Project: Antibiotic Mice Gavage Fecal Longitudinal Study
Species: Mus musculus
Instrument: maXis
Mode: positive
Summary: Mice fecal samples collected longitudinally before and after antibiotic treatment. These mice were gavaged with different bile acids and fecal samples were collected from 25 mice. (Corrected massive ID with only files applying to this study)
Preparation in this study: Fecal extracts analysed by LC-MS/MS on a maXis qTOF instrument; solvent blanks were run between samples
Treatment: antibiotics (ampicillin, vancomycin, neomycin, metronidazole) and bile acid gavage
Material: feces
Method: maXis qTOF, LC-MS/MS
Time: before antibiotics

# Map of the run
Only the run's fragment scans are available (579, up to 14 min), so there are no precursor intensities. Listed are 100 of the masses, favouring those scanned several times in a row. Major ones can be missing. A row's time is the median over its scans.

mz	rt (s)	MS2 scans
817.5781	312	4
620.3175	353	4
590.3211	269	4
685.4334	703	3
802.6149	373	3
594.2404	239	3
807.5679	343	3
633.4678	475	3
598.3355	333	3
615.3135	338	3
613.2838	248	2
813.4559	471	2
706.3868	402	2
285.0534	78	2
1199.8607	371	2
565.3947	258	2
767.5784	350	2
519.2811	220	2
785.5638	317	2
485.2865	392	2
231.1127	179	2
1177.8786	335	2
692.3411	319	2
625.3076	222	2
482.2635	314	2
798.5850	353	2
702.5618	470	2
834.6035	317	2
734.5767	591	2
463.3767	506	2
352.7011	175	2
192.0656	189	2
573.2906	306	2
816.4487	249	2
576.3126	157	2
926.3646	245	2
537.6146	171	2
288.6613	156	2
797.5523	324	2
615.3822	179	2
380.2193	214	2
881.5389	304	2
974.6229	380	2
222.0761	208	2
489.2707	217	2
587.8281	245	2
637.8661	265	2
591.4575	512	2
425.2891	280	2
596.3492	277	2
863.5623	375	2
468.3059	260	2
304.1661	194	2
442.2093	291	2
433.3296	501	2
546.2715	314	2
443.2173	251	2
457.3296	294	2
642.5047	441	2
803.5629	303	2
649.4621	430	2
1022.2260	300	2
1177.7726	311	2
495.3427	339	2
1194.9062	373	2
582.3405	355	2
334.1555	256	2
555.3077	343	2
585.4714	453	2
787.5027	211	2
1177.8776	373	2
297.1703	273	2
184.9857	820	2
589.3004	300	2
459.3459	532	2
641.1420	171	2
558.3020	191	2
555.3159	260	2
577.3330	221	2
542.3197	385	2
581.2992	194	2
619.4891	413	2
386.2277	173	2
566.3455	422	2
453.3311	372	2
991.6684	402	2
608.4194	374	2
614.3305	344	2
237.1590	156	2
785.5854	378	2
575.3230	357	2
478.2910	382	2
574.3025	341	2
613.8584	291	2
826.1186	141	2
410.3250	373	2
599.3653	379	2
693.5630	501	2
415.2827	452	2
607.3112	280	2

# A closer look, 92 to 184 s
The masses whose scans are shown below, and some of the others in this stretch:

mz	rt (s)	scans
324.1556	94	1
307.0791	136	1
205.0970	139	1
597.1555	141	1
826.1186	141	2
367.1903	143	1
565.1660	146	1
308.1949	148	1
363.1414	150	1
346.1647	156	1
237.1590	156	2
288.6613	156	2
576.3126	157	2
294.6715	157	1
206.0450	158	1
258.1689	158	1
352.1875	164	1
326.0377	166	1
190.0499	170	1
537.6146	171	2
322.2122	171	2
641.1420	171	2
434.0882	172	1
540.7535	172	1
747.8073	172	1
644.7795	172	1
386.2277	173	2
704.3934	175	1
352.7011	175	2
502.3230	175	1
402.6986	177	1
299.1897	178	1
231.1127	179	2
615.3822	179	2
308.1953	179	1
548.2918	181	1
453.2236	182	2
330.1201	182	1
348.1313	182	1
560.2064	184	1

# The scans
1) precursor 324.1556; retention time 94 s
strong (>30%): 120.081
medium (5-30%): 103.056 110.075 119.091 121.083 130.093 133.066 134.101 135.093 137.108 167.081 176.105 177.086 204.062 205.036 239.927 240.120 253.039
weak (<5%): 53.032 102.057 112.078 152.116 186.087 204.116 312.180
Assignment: [M+H]+ of C15H21N3O5; a weak lead is Phe-Ala-Ser, CC(NC(=O)C(N)Cc1ccccc1)C(=O)NC(CO)C(=O)O or something close to it. Estimated probability 0.56.
Possible structures for C15H21N3O5 [M+H]+ (probability): Phe-Ala-Ser, CC(NC(=O)C(N)Cc1ccccc1)C(=O)NC(CO)C(=O)O 14%; Phe-Ser-Ala, CC(NC(=O)C(CO)NC(=O)C(N)Cc1ccccc1)C(=O)O 10%; Phe-Thr-Gly, CC(O)C(NC(=O)C(N)Cc1ccccc1)C(=O)NCC(=O)O 5%; Phe-Gly-Thr, CC(O)C(NC(=O)CNC(=O)C(N)Cc1ccccc1)C(=O)O 4%; none of these 67%
Peak assignments: 120.081: C8H10N+; 167.081: C8H11N2O2+; 177.086: C6H13N2O4+; 186.087: C7H12N3O3+; 204.062: C6H10N3O5+

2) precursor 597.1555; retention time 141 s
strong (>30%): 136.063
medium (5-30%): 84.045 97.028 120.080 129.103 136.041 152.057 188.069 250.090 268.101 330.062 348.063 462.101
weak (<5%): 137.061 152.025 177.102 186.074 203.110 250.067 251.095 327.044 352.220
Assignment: [M+H]+ of C20H25N10O10P; a weak lead is Nc1ncnc2c1ncn2C1OC(COP(=O)(O)OC2C(CO)OC(n3cnc4c(N)ncnc43)C2O)C(O)C1O or something close to it. Estimated probability 0.52. Class: Purine nucleotides.
Possible structures for C20H25N10O10P [M+H]+ (probability): Nc1ncnc2c1ncn2C1OC(COP(=O)(O)OC2C(CO)OC(n3cnc4c(N)ncnc43)C2O)C(O)C1O 31%; Nc1ncnc2c1ncn2C1OC(COP(=O)(O)OC2C(O)C(CO)OC2n2cnc3c(N)ncnc32)C(O)C1O 10%; Nc1ncnc2c1ncn2C1OC(COP(=O)(O)OCC2OC(n3cnc4c(N)ncnc43)C(O)C2O)C(O)C1O 4%; COC1OC(n2cnc3c(N)ncnc32)C(O)C1OP(=O)(O)OCC1OC(n2cnc3c(N)ncnc32)C(O)C1O 4%; none of these 51%
Peak assignments: 84.045: C4H6NO+; 97.028: C5H5O2+; 120.080: C8H10N+; 129.103: C6H13N2O+; 152.057: C5H6N5O+

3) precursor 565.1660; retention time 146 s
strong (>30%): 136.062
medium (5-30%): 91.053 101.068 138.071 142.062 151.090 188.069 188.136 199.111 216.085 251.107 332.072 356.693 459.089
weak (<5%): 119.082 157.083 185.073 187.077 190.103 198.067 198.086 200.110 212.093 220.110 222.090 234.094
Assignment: Likely formula C20H25N10O8P ([M+H]+, ion C20H26N10O8P+). Estimated probability 0.80. Class: Purine nucleotides.
Possible structures for C20H25N10O8P [M+H]+ (probability): dApdA, Nc1ncnc2c1ncn2C1CC(O)C(COP(=O)(O)OC2CC(n3cnc4c(N)ncnc43)OC2CO)O1 39%; Nc1ncnc2c1ncn2C1CC(O)C(COP(=O)(O)OCC2OC(n3cnc4c(N)ncnc43)CC2O)O1 11%; Nc1ncnc2c1ncn2C1CC(O)C(COP(=O)(O)OC2CC(CO)OC2n2cnc3c(N)ncnc32)O1 5%; Cc1cn(C2CC(N=[N+]=[N-])C(COP(=O)(O)OCC3CCC(n4cnc5c(N)ncnc54)O3)O2)c(=O)[nH]c1=O 3%; none of these 42%
Peak assignments: 119.082: C4H11N2O2+; 136.062: C5H6N5+; 212.093: C11H10N5+; 220.110: C9H19NO3P+

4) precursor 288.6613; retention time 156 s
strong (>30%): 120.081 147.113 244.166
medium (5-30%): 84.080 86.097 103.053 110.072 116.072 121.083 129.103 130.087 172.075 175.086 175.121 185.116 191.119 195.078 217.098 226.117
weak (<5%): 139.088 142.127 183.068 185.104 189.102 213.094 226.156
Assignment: Low-mass fragments fit 86.097 C5H12N+, 84.080 C5H10N+. Possible markers: 84.080 (lysine or pipecolate immonium).

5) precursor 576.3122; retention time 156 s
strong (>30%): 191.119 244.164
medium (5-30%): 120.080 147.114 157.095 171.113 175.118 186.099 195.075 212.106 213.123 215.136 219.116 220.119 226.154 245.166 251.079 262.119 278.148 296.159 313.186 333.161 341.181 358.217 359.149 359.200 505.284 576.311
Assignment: Low-mass fragments fit 120.080 C8H10N+.

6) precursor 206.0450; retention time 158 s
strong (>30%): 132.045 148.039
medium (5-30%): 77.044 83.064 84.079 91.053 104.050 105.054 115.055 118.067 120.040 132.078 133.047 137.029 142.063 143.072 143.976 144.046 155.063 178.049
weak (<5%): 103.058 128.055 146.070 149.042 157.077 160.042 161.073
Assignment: Ion formula C10H8NO4+; adduct and structure open. Estimated probability 1.00.
Possible structures for C10H7NO4 [M+H]+ (probability): xanthurenic acid, O=C(O)c1cc(O)c2cccc(O)c2n1 10%; 8-hydroxy-1-oxidoquinolin-1-ium-2-carboxylic acid, O=C(O)c1ccc2cccc(O)c2[n+]1[O-] 3%; none of these 87%
Peak assignments: 104.050: C7H6N+; 132.045: C8H6NO+ (C2H2O3 lost); 148.039: C8H6NO2+ (C2H2O2 lost); 178.049: C9H8NO3+ (CO lost)

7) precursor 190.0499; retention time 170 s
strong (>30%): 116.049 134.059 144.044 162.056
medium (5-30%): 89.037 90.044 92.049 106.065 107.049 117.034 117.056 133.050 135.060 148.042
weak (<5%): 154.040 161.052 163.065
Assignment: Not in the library, but it fragments like 3-Cyano-7-hydroxycoumarin (N#Cc1cc2ccc(O)cc2oc1=O) offset by +2.0157 = +H2. So [M+H]+ of C10H7NO3. Likely change: two more hydrogens (a reduced form). Treat the relationship as a lead only.
Peak assignments: 106.065: C7H8N+ (C3O3 lost); 107.049: C7H7O+ (C3HNO2 lost); 116.049: C8H6N+ (C2H2O3 lost); 117.034: C8H5O+ (C2H3NO2 lost); 134.059: C8H8NO+ (C2O2 lost); 144.044: C9H6NO+ (CH2O2 lost); 162.056: C9H8NO2+ (CO lost)

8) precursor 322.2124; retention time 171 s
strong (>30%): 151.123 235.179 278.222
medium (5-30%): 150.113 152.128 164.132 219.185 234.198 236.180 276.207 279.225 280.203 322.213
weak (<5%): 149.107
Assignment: Neutral losses: C2H2O to 280.203, CO2 to 278.222. Candidate ion formulas, none certain: C17H28N3O3+ 0.88. The first would be C17H27N3O3 as [M+H]+. Assuming C17H28N3O3+: assigned ions: 278.222 C16H28N3O+, 276.207 C16H26N3O+, 235.179 C14H23N2O+, 219.185 C14H23N2+, 151.123 C9H15N2+, 150.113 C6H16NO3+, 149.107 C9H13N2+.

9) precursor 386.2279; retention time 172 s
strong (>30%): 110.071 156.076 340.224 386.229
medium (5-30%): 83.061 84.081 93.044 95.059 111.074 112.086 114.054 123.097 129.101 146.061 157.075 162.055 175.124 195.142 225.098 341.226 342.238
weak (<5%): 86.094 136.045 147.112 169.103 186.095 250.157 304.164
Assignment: Tentative composition C18H32N3O6+. A better scan would help confirm this. Estimated probability 0.87.
Peak assignments: 84.081: C5H10N+; 93.044: C5H5N2+; 110.071: C5H8N3+; 112.086: C5H10N3+; 114.054: C5H8NO2+; 147.112: C6H15N2O2+; 156.076: C6H10N3O2+; 162.055: C9H8NO2+; 304.164: C16H22N3O3+; 340.224: C17H30N3O4+ (CH2O2 lost); 342.238: C17H32N3O4+ (CO2 lost); 386.229: precursor

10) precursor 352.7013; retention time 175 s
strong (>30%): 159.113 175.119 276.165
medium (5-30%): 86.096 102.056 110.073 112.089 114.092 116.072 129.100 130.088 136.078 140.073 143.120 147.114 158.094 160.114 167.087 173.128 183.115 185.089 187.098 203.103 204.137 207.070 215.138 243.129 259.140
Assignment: Low-mass fragments fit 114.092 C6H12NO+, 86.096 C5H12N+. Possible markers: 86.096 (leucine or isoleucine immonium).

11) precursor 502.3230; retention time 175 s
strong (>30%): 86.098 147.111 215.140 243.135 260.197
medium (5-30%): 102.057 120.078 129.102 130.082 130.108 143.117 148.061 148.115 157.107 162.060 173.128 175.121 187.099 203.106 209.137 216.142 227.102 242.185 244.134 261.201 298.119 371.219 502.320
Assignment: Likely formula C23H43N5O7 ([M+H]+, ion C23H44N5O7+). Estimated probability 0.89.
Peak assignments: 129.102: C6H13N2O+; 143.117: C7H15N2O+; 173.128: C8H17N2O2+; 203.106: C13H15O2+; 215.140: C10H19N2O3+; 227.102: C10H15N2O4+; 242.185: C12H24N3O2+; 243.135: C14H17N3O+•; 244.134: C15H18NO2+; 260.197: C12H26N3O3+; 502.320: precursor

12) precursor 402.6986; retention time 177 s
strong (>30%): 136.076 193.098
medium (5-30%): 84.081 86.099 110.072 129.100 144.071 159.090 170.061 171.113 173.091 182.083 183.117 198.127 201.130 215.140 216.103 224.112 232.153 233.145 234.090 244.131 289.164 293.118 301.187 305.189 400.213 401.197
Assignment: Low-mass fragments fit 173.091 C7H13N2O3+, 136.076 C8H10NO+, 84.081 C5H10N+. Possible markers: 136.076 (tyrosine immonium).

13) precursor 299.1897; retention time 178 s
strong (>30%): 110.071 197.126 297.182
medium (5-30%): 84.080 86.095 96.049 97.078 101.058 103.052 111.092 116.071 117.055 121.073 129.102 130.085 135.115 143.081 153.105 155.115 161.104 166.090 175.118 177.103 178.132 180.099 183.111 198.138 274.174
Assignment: Low-mass fragments fit 111.092 C6H11N2+, 84.080 C5H10N+.

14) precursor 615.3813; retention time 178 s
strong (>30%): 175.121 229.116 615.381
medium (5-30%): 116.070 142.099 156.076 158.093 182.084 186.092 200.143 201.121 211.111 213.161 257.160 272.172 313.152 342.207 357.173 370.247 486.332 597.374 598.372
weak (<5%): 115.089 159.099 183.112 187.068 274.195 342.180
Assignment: Low-mass fragments fit 156.076 C6H10N3O2+, 116.070 C5H10NO2+.

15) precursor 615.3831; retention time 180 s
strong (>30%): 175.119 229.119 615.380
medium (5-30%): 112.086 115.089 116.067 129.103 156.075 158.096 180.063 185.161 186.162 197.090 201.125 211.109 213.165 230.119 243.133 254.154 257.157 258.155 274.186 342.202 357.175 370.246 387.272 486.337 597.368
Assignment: Low-mass fragments fit 158.096 C11H12N+.

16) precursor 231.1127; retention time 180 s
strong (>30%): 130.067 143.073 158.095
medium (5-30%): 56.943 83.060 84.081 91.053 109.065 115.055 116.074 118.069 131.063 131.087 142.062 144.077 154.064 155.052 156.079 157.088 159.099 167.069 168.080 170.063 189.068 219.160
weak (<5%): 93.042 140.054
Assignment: [M+H]+ of C13H14N2O2; a weak lead is Tetrahydroharman-3-carboxylic acid, CC1NC(C(=O)O)Cc2c1[nH]c1ccccc21 or something close to it. A better scan would help confirm this. Estimated probability 0.63.
Possible structures for C13H14N2O2 [M+H]+ (probability): Tetrahydroharman-3-carboxylic acid, CC1NC(C(=O)O)Cc2c1[nH]c1ccccc21 44%; CC1c2c([nH]c3ccccc23)CNC1C(=O)O 5%; CC1NCC(C(=O)O)c2c1[nH]c1ccccc21 4%; none of these 47%
Peak assignments: 83.060: C4H7N2+; 84.081: C5H10N+; 109.065: C7H9O+; 115.055: C9H7+; 143.073: C10H9N+•; 154.064: C11H8N+ (C2H7NO2 lost); 157.088: C11H11N+•; 158.095: C11H12N+ (C2H3NO2 lost); 168.080: C12H10N+ (CH5NO2 lost)

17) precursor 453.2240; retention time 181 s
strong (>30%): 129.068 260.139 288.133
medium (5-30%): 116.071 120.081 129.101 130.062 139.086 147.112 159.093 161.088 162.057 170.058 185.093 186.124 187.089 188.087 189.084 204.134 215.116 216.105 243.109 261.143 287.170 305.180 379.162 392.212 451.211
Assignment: Low-mass fragments fit 147.112 C6H15N2O2+, 120.081 C8H10N+, 116.071 C5H10NO2+.

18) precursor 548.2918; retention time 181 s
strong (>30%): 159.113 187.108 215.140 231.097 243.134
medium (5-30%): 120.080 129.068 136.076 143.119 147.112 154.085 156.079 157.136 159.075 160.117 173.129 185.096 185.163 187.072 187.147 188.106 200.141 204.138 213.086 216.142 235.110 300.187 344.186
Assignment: Low-mass fragments fit 147.112 C6H15N2O2+, 136.076 C8H10NO+, 120.080 C8H10N+. Possible markers: 136.076 (tyrosine immonium).

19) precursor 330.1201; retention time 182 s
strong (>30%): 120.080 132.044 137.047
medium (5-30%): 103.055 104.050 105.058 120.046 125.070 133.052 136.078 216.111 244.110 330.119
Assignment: Ion formula C15H16N5O4+; adduct and structure open. Estimated probability 0.91.
Peak assignments: 103.055: C8H7+; 104.050: C7H6N+; 120.080: C8H10N+; 132.044: C8H6NO+; 137.047: C7H7NO2+•; 330.119: precursor

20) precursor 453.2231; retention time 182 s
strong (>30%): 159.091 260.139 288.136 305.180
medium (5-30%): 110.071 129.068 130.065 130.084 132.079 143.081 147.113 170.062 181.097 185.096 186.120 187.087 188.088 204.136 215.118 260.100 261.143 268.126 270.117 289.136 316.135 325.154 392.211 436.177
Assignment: Low-mass fragments fit 147.113 C6H15N2O2+, 143.081 C6H11N2O2+, 130.065 C9H8N+. Possible markers: 130.065 (indole methylene).

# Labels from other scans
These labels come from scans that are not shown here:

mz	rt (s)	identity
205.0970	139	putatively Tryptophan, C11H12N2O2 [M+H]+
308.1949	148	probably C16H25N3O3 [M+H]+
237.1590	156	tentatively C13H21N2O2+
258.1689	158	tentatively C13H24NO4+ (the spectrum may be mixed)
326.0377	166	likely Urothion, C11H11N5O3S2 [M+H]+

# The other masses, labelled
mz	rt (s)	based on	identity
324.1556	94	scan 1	tentatively Phe-Ala-Ser or an isomer, C15H21N3O5 [M+H]+
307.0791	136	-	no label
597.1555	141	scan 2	tentatively Nc1ncnc2c1ncn2C1OC(COP(=O)(O)OC2C(CO)OC(n3cnc4c(N)ncnc43)C2O)C(O)C1O or an isomer, C20H25N10O10P [M+H]+
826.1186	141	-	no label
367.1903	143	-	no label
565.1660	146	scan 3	probably C20H25N10O8P [M+H]+
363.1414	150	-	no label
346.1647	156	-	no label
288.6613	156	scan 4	no label
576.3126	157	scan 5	no label
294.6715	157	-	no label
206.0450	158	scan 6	C10H8NO4+
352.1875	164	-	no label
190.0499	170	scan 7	probably C10H7NO3 [M+H]+
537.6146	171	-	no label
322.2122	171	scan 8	no label
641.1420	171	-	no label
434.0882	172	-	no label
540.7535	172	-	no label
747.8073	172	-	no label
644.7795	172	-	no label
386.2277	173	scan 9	tentatively C18H32N3O6+
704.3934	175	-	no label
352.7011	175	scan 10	no label
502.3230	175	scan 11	probably C23H43N5O7 [M+H]+
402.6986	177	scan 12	no label
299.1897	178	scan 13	no label
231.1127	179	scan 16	tentatively Tetrahydroharman-3-carboxylic acid or an isomer, C13H14N2O2 [M+H]+
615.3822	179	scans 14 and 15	no label
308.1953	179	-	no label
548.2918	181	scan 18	no label
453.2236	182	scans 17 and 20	no label
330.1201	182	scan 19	C15H16N5O4+
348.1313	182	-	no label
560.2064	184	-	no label